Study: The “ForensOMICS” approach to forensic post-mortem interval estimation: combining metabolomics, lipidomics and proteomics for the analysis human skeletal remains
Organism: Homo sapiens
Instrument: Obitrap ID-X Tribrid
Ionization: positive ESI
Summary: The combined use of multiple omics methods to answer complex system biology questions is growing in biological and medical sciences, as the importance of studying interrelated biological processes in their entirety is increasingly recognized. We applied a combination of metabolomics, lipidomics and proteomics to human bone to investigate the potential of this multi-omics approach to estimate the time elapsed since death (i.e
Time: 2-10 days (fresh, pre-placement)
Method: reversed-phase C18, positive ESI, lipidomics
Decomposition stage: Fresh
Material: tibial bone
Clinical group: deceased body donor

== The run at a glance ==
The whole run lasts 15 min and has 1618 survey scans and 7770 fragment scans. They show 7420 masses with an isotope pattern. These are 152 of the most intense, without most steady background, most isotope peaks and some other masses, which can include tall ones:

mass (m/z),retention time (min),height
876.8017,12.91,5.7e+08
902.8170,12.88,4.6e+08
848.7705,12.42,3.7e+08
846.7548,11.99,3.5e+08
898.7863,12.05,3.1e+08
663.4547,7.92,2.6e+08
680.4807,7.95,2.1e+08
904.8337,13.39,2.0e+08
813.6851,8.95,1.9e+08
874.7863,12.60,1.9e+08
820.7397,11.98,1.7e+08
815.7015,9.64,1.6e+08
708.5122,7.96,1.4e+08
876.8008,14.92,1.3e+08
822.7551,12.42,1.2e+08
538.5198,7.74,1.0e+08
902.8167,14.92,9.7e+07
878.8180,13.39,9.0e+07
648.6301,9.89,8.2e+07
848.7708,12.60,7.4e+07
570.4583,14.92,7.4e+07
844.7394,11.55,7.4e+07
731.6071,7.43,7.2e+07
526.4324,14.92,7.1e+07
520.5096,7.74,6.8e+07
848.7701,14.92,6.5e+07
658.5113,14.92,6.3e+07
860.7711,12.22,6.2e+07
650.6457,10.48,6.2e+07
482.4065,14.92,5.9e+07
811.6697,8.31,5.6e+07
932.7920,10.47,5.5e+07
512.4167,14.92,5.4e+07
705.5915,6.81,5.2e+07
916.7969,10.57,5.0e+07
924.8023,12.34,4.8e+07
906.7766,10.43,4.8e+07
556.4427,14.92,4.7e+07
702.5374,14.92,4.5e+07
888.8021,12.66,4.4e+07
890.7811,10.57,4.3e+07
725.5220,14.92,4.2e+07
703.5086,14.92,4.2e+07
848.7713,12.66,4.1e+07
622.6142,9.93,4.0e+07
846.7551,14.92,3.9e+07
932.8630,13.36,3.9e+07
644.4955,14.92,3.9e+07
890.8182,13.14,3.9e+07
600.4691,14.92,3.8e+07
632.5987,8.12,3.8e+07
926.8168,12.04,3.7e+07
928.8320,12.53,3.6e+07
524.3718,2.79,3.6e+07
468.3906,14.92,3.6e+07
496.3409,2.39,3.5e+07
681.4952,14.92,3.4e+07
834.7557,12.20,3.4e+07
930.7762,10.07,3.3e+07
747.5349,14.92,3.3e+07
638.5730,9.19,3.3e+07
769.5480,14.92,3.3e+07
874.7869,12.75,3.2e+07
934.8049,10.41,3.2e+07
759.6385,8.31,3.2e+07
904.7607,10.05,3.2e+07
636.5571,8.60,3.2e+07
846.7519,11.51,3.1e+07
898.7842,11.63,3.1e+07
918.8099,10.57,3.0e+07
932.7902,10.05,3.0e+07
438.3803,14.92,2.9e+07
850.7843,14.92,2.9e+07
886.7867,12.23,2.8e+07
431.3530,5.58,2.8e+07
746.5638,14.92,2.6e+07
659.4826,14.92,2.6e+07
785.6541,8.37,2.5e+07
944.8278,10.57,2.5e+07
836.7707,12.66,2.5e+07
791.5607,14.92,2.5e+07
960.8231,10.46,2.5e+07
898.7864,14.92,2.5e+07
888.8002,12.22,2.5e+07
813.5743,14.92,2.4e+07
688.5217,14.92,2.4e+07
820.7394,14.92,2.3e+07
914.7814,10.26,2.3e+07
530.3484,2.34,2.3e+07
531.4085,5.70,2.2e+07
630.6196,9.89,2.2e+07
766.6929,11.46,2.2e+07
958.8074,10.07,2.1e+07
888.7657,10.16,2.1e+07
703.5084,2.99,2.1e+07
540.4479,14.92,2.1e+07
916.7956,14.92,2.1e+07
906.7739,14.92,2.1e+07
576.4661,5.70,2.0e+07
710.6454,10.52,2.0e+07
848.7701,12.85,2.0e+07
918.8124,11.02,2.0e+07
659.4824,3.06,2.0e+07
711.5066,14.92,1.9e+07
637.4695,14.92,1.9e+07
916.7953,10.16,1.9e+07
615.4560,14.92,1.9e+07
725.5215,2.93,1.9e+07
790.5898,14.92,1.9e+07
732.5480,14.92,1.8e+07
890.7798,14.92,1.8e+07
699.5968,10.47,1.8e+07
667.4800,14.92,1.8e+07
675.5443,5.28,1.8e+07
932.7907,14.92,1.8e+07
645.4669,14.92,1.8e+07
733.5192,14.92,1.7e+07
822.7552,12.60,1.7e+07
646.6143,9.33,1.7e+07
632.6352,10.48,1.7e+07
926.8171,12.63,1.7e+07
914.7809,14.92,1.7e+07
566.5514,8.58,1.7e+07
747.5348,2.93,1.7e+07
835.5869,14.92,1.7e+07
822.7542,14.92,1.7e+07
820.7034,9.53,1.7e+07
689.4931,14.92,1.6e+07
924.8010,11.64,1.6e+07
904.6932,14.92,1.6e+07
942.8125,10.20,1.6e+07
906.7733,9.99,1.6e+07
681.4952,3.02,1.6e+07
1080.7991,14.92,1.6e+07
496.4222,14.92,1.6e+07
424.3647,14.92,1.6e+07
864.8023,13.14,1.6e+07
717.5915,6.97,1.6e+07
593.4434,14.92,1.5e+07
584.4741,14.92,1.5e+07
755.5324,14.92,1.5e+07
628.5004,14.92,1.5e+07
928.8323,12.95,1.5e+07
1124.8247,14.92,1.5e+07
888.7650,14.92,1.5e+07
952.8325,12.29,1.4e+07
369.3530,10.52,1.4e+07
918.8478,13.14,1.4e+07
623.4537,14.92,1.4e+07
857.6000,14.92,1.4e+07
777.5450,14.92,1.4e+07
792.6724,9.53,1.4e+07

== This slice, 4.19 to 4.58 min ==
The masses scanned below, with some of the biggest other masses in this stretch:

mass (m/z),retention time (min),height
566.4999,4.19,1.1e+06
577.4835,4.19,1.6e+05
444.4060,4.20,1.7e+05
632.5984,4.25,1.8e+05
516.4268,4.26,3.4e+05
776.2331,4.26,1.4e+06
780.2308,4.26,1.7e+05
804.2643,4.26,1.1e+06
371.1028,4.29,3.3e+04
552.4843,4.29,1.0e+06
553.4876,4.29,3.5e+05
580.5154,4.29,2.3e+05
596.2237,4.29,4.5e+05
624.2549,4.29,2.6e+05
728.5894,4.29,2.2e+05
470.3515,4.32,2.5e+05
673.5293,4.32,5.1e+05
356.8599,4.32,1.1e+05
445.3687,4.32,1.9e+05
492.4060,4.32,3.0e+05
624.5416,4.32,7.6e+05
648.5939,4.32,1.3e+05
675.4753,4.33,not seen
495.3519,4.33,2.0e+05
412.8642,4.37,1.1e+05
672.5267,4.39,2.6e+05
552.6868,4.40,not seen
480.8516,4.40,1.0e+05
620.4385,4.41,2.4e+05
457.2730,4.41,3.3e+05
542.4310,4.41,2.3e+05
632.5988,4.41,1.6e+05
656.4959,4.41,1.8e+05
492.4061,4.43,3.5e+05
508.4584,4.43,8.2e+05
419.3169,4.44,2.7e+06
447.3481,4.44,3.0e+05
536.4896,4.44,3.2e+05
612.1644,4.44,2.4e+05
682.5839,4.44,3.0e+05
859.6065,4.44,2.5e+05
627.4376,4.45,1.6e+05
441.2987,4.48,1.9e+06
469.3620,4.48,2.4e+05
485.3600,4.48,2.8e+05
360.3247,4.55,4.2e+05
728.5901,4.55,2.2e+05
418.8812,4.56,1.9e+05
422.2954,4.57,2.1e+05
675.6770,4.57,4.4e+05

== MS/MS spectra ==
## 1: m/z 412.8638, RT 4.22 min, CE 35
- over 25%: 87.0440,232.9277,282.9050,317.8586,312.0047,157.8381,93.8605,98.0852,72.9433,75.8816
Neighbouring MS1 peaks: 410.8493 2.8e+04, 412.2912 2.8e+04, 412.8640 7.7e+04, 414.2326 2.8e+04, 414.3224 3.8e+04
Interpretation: Likely inorganic or metal-containing ion.

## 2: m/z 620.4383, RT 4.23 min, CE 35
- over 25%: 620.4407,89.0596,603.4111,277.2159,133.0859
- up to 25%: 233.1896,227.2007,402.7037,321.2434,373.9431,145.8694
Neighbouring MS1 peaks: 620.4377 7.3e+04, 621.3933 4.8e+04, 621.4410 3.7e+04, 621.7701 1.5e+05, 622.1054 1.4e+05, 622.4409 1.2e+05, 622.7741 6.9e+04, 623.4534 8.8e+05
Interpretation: Mass differences fit NH3 to 603.4111. Low-mass fragments fit 89.0596 C4H9O2+. Formula: undetermined. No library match.

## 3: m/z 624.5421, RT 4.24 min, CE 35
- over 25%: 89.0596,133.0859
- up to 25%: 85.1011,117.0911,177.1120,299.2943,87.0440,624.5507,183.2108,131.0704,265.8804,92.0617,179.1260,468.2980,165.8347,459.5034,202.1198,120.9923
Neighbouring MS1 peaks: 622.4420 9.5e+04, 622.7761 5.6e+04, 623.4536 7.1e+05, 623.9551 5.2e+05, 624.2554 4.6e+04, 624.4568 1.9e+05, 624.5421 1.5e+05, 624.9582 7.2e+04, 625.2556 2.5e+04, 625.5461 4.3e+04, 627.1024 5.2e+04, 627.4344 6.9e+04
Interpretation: Ion C34H74NO8+, likely [M+NH4]+ of C34H70O8; structure open. The spectrum may be mixed.
Fragment ions:
- 85.1011: C6H13+
- 87.0440: C4H7O2+
- 117.0911: C6H13O2+
- 131.0704: C6H11O3+
- 183.2108: C13H27+
- 299.2943: C19H39O2+

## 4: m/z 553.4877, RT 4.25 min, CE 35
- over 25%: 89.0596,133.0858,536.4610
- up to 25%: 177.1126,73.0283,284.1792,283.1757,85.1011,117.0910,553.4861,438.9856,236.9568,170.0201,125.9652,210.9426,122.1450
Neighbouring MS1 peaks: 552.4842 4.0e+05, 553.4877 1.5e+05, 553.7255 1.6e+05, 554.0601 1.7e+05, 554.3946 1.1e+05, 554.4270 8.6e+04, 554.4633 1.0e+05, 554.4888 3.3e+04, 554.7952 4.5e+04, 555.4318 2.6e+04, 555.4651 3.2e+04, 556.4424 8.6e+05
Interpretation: Tentatively CCCCCCCCCCCCCCCCCCOCCOCCOCCOCCOCCOCCO or a related isomer (C30H62O7, [M+NH4]+). What was isolated is the M+1 isotope of that ion. The spectrum may be mixed.

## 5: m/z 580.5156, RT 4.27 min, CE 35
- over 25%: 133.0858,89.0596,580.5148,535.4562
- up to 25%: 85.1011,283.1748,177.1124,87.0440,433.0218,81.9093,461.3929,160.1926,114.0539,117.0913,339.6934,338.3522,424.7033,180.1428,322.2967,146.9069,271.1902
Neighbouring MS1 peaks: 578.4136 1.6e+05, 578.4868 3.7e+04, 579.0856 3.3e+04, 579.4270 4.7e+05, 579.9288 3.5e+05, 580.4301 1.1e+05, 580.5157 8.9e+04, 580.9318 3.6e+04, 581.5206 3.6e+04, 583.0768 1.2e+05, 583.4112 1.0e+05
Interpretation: Ion C32H70NO7+, likely [M+NH4]+ of C32H66O7; structure open. The spectrum may be mixed.
Chance of each structure for C32H66O7 [M+NH4]+:
- CCCCCCCCCCCCCCCCCCCCOCCOCCOCCOCCOCCOCCO (in silico) 0.16
- CCCCCCCCCCCCCCCCCCOCCOCCOCCOCCOCCOCCOCC 0.03
- not listed 0.81
Fragment ions:
- 85.1011: C6H13+
- 87.0440: C4H7O2+
- 117.0913: C6H13O2+
- 271.1902: C15H27O4+
- 283.1748: C12H27O7+
- 535.4562: C30H63O7+ loss of C2H7N
- 580.5148: precursor

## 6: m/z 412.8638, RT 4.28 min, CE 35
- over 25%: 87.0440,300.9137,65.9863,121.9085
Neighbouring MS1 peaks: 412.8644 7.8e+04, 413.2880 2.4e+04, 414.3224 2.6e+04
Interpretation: Likely inorganic or metal-containing ion.

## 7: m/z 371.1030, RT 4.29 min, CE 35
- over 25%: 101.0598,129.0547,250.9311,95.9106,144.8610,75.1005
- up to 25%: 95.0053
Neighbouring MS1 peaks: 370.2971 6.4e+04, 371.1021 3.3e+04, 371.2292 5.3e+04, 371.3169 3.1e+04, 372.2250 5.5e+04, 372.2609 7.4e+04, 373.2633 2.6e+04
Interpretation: Low-mass fragments fit 129.0547 C6H9O3+, 101.0598 C5H9O2+. Formula: undetermined. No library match. The spectrum may be mixed.

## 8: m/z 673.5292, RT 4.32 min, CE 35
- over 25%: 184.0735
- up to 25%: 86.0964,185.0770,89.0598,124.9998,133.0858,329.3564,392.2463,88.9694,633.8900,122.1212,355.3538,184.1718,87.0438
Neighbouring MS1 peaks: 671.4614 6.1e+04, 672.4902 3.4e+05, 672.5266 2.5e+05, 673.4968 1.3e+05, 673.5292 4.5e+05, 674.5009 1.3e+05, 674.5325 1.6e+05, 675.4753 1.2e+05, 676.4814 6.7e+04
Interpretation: Level 3: SM 32:2;O2 | C37H73N2O6P | [M+H]+.
Fragment ions:
- 86.0964: C5H12N+
- 124.9998: C2H6O4P+
- 184.0735: C5H15NO4P+

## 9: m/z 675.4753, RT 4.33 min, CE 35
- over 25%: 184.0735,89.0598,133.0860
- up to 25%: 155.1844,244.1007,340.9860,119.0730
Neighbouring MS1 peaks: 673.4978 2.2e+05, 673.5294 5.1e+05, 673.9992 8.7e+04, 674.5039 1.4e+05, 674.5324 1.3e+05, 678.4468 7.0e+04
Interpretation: Low-mass fragments fit 89.0598 C4H9O2+. Formula: undetermined. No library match.

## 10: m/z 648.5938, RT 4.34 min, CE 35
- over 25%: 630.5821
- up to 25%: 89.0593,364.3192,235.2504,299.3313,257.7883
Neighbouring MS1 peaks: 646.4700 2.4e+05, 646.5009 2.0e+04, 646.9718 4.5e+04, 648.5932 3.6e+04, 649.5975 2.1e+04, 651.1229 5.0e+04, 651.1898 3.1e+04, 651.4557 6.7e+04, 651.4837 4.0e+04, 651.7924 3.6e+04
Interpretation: Best ion formula, uncertain: C41H78NO4+.
Fragment ions:
- 299.3313: C20H43O+
- 630.5821: C41H76NO3+ loss of H2O

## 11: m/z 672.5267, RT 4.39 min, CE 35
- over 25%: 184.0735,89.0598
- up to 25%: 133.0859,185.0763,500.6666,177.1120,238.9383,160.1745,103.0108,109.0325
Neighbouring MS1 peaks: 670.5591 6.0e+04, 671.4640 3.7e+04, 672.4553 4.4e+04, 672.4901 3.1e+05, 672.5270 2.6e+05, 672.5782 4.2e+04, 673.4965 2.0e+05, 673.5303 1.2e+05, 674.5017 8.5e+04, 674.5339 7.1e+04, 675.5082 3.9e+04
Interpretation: Low-mass fragments fit 89.0598 C4H9O2+. Formula: undetermined. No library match. The spectrum may be mixed.

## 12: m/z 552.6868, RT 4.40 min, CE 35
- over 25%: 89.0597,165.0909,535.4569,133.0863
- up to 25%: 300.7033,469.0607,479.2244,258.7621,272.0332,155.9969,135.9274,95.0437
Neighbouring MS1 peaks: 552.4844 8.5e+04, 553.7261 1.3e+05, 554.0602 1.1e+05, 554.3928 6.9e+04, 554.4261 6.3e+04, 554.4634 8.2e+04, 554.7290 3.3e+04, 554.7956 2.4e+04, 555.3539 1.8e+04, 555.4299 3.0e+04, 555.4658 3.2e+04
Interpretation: Low-mass fragments fit 89.0597 C4H9O2+. Formula: undetermined. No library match.

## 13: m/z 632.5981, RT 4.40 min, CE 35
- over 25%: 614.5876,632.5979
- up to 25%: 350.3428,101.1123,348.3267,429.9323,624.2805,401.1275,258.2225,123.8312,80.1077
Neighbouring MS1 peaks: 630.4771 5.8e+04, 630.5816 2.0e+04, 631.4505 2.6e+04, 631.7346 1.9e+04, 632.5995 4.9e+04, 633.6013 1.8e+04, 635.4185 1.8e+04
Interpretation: Ion formula C41H78NO3+; adduct and structure open.
Chance of each structure for C41H77NO3 [M+H]+:
- CCCCCCCCC=CCCCCCCCC(=O)C(C)(C(=O)CCCCCCCC=CCCCCCCCC)N(C)C(C)O 0.07
- CCCCCCCCC=CCCCCCCCC(=O)C(C)(C(=O)CCCCCCCC=CCCCCCCCC)C(C)(O)CN 0.03
- not listed 0.90
Fragment ions:
- 258.2225: C18H28N+
- 348.3267: C23H42NO+
- 350.3428: C23H44NO+
- 614.5876: C41H76NO2+ loss of H2O
- 632.5979: precursor

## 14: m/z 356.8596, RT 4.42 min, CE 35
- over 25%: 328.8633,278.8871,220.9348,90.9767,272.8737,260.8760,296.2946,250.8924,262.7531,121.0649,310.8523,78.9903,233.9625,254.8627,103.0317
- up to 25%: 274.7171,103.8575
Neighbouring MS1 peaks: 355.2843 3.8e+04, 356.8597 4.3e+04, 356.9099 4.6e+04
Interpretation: Likely inorganic or metal-containing ion. The spectrum may be mixed.

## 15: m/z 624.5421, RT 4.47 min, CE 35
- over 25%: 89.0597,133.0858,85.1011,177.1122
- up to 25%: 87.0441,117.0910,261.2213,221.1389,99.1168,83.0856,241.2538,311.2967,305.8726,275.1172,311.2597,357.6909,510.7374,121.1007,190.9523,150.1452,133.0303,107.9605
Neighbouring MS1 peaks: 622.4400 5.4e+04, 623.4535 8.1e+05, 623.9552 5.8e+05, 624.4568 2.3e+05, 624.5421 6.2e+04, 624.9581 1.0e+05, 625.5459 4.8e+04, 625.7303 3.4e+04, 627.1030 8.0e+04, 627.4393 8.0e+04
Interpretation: Ion C34H74NO8+, likely [M+NH4]+ of C34H70O8; structure open. The spectrum may be mixed.
Fragment ions:
- 83.0856: C6H11+
- 85.1011: C6H13+
- 87.0441: C4H7O2+
- 99.1168: C7H15+
- 117.0910: C6H13O2+
- 121.1007: C9H13+
- 261.2213: C18H29O+

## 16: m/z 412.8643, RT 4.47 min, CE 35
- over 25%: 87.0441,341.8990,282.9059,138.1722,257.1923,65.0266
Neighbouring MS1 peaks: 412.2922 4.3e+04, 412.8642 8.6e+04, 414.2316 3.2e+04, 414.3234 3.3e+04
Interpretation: Likely inorganic or metal-containing ion. This scan alone may not settle the call.

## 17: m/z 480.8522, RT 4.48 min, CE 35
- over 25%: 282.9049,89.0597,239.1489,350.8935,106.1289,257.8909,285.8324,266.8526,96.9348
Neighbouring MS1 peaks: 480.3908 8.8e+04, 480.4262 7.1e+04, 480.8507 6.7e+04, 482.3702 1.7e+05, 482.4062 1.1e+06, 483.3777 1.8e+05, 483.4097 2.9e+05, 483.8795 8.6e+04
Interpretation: Likely inorganic or metal-containing ion. The spectrum may be mixed.

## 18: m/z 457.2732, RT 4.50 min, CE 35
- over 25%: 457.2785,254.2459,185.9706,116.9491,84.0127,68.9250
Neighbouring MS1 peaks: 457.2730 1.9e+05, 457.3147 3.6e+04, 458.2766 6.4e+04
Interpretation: Best ion formula, uncertain: C26H42KO4+. This ion alone may not settle the call.

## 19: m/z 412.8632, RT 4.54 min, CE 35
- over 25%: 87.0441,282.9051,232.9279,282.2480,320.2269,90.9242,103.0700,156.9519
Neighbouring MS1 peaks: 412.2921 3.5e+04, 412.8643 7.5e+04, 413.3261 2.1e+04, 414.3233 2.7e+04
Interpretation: Likely inorganic or metal-containing ion. This scan alone may not settle the call.

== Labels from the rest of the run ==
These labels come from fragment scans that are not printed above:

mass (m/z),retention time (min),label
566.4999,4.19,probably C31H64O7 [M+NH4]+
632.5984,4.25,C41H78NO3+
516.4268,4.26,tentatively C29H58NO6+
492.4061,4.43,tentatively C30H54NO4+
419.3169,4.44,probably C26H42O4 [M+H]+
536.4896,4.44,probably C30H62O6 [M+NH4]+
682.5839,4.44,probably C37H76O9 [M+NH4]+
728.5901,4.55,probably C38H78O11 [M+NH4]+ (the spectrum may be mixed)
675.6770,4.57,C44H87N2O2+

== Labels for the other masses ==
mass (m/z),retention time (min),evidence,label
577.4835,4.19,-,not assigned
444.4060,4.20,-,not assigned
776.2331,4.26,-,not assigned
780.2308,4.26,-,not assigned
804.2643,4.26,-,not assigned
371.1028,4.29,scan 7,not assigned
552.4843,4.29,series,"likely an ethoxylated polymer, in a series with steps of C2H4O"
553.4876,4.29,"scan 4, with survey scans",probably an isotope peak of 552.4843
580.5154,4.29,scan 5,probably C32H66O7 [M+NH4]+ (the spectrum may be mixed)
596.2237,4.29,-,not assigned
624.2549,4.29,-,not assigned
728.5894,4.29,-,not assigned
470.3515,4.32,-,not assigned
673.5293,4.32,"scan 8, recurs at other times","SM 32:2;O2, C37H73N2O6P [M+H]+ (perhaps background, or a peak's tail)"
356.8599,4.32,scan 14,probably an inorganic or metal-containing ion
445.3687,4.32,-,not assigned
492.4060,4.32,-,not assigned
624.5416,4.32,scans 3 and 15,probably C34H70O8 [M+NH4]+ (the spectrum may be mixed)
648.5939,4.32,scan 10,tentatively C41H78NO4+
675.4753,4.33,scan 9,not assigned
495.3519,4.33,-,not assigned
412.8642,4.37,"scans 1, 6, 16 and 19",probably an inorganic or metal-containing ion
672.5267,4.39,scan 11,not assigned
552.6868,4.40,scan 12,not assigned
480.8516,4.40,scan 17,probably an inorganic or metal-containing ion
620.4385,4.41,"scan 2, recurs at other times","not assigned (perhaps background, or a peak's tail)"
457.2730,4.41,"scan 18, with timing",probably [M+K]+ of the molecule that gives 419.3169 (C26H42O4)
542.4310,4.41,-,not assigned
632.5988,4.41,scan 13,C41H78NO3+
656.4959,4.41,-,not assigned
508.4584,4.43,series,"likely an ethoxylated polymer, in a series with steps of C2H4O"
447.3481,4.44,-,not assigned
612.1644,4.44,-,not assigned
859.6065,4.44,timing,probably [2M+Na]+ of the molecule that gives 419.3169 (C26H42O4)
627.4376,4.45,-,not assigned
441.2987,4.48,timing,probably [M+Na]+ of the molecule that gives 419.3169 (C26H42O4)
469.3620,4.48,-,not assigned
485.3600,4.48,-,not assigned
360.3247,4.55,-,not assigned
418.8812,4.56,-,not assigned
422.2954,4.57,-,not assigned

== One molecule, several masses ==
- At 4.44 min, 4 masses probably come from one molecule, C26H42O4: 419.3169 [M+H]+, 441.2987 [M+Na]+, 457.2730 [M+K]+ and 859.6065 [2M+Na]+.